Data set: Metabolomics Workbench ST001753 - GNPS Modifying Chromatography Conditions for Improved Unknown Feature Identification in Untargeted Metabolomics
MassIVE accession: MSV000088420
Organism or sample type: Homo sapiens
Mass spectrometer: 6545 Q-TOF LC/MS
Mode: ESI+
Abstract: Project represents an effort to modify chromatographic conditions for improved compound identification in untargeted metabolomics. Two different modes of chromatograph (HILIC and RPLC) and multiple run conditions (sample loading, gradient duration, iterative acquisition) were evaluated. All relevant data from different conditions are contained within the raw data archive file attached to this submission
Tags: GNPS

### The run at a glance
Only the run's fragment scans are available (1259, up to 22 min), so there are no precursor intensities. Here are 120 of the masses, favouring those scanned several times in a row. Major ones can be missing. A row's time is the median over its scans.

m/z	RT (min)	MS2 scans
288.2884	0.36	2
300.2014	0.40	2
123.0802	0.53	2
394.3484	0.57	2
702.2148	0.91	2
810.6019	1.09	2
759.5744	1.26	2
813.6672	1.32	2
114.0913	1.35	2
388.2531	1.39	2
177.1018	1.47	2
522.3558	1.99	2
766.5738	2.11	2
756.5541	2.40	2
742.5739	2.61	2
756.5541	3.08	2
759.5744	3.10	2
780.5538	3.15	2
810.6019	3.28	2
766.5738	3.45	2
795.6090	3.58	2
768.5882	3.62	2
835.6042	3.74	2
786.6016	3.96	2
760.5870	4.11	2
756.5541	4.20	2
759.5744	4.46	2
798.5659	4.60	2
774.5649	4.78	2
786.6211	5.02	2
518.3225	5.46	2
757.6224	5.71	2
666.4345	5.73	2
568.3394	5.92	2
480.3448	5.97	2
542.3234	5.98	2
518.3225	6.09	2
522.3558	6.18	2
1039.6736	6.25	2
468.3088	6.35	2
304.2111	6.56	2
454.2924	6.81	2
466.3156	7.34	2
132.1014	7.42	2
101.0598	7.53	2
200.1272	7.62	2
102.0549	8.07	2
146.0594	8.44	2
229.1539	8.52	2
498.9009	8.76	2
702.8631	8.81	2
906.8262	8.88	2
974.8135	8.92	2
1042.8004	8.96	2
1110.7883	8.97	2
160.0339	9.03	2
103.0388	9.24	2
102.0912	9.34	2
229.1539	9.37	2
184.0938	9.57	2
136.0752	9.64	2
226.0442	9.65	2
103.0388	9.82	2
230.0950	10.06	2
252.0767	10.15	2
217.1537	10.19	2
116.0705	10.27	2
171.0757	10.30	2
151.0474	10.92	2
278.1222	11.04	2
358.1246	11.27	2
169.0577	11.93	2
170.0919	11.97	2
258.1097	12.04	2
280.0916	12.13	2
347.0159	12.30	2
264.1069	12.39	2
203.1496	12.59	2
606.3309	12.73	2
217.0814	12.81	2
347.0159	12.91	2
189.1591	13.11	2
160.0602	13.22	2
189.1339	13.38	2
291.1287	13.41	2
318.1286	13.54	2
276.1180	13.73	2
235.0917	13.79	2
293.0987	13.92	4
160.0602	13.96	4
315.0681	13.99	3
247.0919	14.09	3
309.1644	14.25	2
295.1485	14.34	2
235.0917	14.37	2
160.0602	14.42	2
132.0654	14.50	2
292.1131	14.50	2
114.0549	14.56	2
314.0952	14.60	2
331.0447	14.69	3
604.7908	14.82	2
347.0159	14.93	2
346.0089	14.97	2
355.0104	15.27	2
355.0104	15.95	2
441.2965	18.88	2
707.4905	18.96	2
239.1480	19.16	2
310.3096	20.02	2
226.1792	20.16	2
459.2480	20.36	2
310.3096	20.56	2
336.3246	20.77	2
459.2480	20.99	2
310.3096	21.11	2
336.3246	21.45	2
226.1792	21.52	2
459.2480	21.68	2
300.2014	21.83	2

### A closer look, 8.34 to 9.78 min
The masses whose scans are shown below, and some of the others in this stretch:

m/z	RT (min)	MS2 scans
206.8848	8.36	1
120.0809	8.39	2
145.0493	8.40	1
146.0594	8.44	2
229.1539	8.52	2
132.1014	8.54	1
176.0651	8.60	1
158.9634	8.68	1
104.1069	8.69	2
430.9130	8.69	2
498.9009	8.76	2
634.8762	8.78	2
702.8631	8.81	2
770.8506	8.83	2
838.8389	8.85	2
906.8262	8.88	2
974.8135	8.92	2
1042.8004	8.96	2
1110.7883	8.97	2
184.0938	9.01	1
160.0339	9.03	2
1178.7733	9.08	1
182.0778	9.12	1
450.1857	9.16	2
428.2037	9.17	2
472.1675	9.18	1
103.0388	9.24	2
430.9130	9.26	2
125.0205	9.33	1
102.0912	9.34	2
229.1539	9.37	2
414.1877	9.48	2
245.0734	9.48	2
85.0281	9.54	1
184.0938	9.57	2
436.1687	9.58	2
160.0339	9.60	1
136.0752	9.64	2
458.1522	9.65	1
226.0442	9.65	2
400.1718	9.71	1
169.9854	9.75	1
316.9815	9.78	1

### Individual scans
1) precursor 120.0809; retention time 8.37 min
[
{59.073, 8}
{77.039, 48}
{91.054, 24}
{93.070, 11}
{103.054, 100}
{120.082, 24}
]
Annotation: The ion is C8H10N+. (p = 1.00).
Annotated peaks: 77.039 = C6H5+ (loss of C2H5N) | 91.054 = C7H7+ (loss of CH3N) | 93.070 = C7H9+ (loss of HCN) | 103.054 = C8H7+ (loss of NH3) | 120.082 = C8H10N+ precursor

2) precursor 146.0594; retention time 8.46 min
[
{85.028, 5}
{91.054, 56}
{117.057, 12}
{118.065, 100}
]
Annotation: The ion is C9H8NO+. (p = 1.00).
Annotated peaks: 91.054 = C7H7+ (loss of C2HNO) | 117.057 = C8H7N+• | 118.065 = C8H8N+ (loss of CO)

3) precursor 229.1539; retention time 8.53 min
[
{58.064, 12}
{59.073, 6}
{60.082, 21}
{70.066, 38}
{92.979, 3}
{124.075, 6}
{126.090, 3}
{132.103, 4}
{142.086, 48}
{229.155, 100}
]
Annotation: Tentatively Tmap, CC(C(=O)N1CCCC1C(=O)[O-])[N+](C)(C)C (C11H21N2O3, [M]+). (p = 0.69). Class: Carboxylic acids and derivatives.
Annotated peaks: 58.064 = C3H8N+ (loss of C8H13NO3) | 70.066 = C4H8N+ (loss of C7H13NO3) | 124.075 = C7H10NO+ (loss of C4H11NO2) | 142.086 = C7H12NO2+ (loss of C4H9NO) | 229.155 = C11H21N2O3+ precursor
Structure candidates for C11H20N2O3 [M]+, most likely first: 0.69 Tmap, CC(C(=O)N1CCCC1C(=O)[O-])[N+](C)(C)C | 0.31 none of these

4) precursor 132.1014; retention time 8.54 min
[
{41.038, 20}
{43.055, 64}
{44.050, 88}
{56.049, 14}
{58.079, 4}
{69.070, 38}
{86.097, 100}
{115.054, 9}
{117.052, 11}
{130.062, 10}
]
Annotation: Ion C6H14NO2+, likely [M+H]+ of C6H13NO2; structure open. (p = 0.98). Class: Carboxylic acids and derivatives.
Annotated peaks: 41.038 = C3H5+ (loss of C3H9NO2) | 43.055 = C3H7+ (loss of C3H7NO2) | 44.050 = C2H6N+ (loss of C4H8O2) | 56.049 = C3H6N+ (loss of C3H8O2) | 69.070 = C5H9+ (loss of CH5NO2) | 86.097 = C5H12N+ (loss of CH2O2)
Structure candidates for C6H13NO2 [M+H]+, most likely first: 0.32 Leucine, CC(C)CC(N)C(=O)O | 0.13 Isoleucine, CCC(C)C(N)C(=O)O | 0.55 none of these

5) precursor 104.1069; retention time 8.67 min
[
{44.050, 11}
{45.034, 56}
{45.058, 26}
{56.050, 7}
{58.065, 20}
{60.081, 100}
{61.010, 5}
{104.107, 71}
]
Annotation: C5H14NO, seen as [M]+. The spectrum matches Choline, C[N+](C)(C)CCO (MSI level 2). Compound class: Organic nitrogen compounds / Organonitrogen compounds.
Annotated peaks: 44.050 = C2H6N+ (loss of C3H8O) | 45.034 = C2H5O+ (loss of C3H9N) | 58.065 = C3H8N+ dimethyliminium | 60.081 = C3H10N+ protonated trimethylamine | 104.107 = C5H14NO+ precursor

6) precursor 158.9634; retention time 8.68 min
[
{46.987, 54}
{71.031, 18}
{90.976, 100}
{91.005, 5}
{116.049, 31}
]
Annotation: Likely salt cluster ion. (p = 0.80)

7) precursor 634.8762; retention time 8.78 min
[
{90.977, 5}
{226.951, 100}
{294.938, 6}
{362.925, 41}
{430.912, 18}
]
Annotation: Likely salt cluster ion. (p = 0.80)

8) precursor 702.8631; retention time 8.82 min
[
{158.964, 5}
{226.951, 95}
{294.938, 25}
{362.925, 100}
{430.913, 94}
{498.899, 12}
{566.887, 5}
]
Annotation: Likely salt cluster ion. (p = 0.89)

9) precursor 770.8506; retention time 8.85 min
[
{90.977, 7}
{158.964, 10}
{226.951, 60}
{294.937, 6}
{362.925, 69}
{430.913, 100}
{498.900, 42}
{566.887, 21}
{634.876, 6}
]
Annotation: Likely salt cluster ion. (p = 0.90)

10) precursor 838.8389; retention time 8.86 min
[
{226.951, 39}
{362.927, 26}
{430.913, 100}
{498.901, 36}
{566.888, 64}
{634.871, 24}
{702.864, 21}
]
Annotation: Likely salt cluster ion. (p = 0.92)

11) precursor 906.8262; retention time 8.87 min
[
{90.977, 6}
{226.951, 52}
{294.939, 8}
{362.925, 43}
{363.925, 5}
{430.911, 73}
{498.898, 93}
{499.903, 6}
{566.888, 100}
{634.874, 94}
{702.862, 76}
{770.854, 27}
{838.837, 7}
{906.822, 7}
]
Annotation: Likely salt cluster ion. (p = 0.70)

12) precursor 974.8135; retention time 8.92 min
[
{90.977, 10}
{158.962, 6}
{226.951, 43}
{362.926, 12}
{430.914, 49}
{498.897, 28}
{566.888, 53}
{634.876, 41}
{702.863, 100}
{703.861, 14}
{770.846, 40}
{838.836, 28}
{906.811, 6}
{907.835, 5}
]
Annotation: Likely salt cluster ion. (p = 0.73)

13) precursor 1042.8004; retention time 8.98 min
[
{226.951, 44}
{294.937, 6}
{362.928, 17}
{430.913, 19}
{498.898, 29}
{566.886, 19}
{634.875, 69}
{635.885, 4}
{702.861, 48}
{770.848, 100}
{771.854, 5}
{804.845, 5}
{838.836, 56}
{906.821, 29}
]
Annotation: Likely salt cluster ion. (p = 0.73)

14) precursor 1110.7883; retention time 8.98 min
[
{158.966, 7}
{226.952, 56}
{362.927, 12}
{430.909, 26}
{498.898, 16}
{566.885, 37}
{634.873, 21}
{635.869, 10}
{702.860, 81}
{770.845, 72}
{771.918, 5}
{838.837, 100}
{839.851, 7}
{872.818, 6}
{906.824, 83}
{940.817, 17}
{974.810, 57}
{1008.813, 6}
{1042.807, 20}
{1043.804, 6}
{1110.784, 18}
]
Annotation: Likely salt cluster ion. (p = 0.61)

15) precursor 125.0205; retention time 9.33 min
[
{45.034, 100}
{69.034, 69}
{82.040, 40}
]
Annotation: Tentatively Acetoacetic acid, CC(=O)CC(=O)O (C4H6O3, [M+Na]+). Another ion of the same compound would help confirm this. (p = 0.55).
Annotated peaks: 45.034 = C2H5O+ (loss of C2HNaO2)

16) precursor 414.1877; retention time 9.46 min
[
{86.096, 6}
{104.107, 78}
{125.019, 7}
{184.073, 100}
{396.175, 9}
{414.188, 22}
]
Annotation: A weak lead: LPC 8:1;O2, C16H32NO9P, [M+H]+. (p = 0.67).
Annotated peaks: 86.096 = C5H12N+ | 104.107 = C5H14NO+ | 184.073 = C5H15NO4P+ | 414.188 = C16H33NO9P+ precursor

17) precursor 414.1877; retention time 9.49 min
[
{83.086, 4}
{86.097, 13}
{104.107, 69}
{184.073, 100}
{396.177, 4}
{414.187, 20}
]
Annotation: A weak lead: LPC 8:1;O2, C16H32NO9P, [M+H]+. (p = 0.68).
Annotated peaks: 83.086 = C6H11+ | 86.097 = C5H12N+ | 104.107 = C5H14NO+ | 184.073 = C5H15NO4P+ | 396.177 = C16H31NO8P+ (loss of H2O) | 414.187 = C16H33NO9P+ precursor

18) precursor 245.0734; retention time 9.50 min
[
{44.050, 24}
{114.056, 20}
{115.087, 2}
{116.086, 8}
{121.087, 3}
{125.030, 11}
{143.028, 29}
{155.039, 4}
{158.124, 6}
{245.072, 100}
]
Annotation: Small ions: 121.087 C5H13O3+, 115.087 C5H11N2O+, 114.056 C5H8NO2+, 44.050 C2H6N+. Formula: undetermined. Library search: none.

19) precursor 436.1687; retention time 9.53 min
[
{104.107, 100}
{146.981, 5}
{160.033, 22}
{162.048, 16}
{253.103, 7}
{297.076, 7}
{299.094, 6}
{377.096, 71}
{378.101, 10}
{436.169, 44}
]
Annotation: A weak lead: LPC 8:1;O2, C16H32NO9P, [M+Na]+. (p = 0.81).
Annotated peaks: 104.107 = C5H14NO+ | 253.103 = C11H18NaO5+ (loss of C5H14NO4P) | 377.096 = C13H23NaO9P+ (loss of C3H9N) | 436.169 = C16H32NNaO9P+ precursor

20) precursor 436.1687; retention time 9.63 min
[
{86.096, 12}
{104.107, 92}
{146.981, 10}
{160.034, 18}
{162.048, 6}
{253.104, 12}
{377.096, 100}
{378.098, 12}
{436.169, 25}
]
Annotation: A weak lead: LPC 8:1;O2, C16H32NO9P, [M+Na]+. (p = 0.84).
Annotated peaks: 86.096 = C5H12N+ | 104.107 = C5H14NO+ | 146.981 = C2H5NaO4P+ | 253.104 = C11H18NaO5+ (loss of C5H14NO4P) | 377.096 = C13H23NaO9P+ (loss of C3H9N) | 436.169 = C16H32NNaO9P+ precursor

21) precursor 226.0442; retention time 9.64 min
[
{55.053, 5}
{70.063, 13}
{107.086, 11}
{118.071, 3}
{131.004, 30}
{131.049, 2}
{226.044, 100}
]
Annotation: Formula: undetermined. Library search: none.

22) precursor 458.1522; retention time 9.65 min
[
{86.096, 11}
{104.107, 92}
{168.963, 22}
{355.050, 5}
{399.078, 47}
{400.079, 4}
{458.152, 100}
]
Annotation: Elutes with scan 19, and together they fit one molecule, C16H32NO9P, as [M+Na]+ there and [M+2Na-H]+ here. From this scan alone: Mass differences fit C3H9N to 399.078. Small ions: 104.107 C5H14NO+, 86.096 C5H12N+. Often a marker: 104.107 (choline); isomers are possible. Formula: undetermined. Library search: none.

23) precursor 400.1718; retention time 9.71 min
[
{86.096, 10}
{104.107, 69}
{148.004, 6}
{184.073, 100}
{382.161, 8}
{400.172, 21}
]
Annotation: A weak lead: LPC 7:1;O2, C15H30NO9P, [M+H]+. (p = 0.51).
Annotated peaks: 86.096 = C5H12N+ | 104.107 = C5H14NO+ | 184.073 = C5H15NO4P+ | 382.161 = C15H29NO8P+ (loss of H2O) | 400.172 = C15H31NO9P+ precursor

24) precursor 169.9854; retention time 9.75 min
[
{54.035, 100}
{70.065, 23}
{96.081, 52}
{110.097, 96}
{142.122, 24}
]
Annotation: Formula: undetermined. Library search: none.

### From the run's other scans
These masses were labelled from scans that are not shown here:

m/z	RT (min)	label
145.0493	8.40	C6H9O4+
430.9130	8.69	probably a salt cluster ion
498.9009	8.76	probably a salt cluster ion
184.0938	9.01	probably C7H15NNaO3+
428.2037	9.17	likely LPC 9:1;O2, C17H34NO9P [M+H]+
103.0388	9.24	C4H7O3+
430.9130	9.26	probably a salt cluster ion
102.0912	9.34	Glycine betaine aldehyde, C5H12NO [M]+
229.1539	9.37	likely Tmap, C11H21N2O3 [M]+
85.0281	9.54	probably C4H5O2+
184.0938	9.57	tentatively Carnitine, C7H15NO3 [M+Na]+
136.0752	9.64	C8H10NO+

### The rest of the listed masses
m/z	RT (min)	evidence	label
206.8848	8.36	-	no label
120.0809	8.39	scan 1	C8H10N+
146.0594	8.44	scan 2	C9H8NO+
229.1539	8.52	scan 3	tentatively Tmap, C11H21N2O3 [M]+
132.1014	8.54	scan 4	probably C6H13NO2 [M+H]+
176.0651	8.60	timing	probably [M+2Na-H]+ of the molecule that gives 132.1014 (C6H13NO2)
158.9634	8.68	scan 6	probably a salt cluster ion
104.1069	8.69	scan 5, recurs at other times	putatively Choline, C5H14NO [M]+ (perhaps background, or a peak's tail)
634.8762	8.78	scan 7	probably a salt cluster ion
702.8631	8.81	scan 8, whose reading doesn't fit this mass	no label
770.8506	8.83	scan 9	probably a salt cluster ion
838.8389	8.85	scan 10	probably a salt cluster ion
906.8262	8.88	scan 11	probably a salt cluster ion
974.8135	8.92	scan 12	probably a salt cluster ion
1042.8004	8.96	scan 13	probably a salt cluster ion
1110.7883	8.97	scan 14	probably a salt cluster ion
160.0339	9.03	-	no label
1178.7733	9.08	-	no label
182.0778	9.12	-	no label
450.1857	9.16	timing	probably [M+Na]+ of the molecule that gives 428.2037 (likely LPC 9:1;O2)
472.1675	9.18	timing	probably [M+2Na-H]+ of the molecule that gives 428.2037 (likely LPC 9:1;O2)
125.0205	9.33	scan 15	tentatively Acetoacetic acid, C4H6O3 [M+Na]+
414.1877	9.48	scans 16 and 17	tentatively LPC 8:1;O2, C16H32NO9P [M+H]+
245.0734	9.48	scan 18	no label
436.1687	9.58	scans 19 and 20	tentatively LPC 8:1;O2, C16H32NO9P [M+Na]+
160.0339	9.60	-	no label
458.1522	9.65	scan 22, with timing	probably [M+2Na-H]+ of the molecule that gives 436.1687 (tentatively LPC 8:1;O2)
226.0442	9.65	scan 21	no label
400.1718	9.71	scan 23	tentatively LPC 7:1;O2, C15H30NO9P [M+H]+
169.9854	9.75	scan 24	no label
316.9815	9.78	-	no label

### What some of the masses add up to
- At 8.54 min, 2 masses probably come from one molecule, C6H13NO2: 132.1014 [M+H]+ and 176.0651 [M+2Na-H]+.
- At 9.17 min, 3 masses probably come from one molecule, likely LPC 9:1;O2 (C17H34NO9P): 428.2037 [M+H]+, 450.1857 [M+Na]+ and 472.1675 [M+2Na-H]+.
- At 9.58 min, 2 masses probably come from one molecule, tentatively LPC 8:1;O2 (C16H32NO9P): 436.1687 [M+Na]+ and 458.1522 [M+2Na-H]+.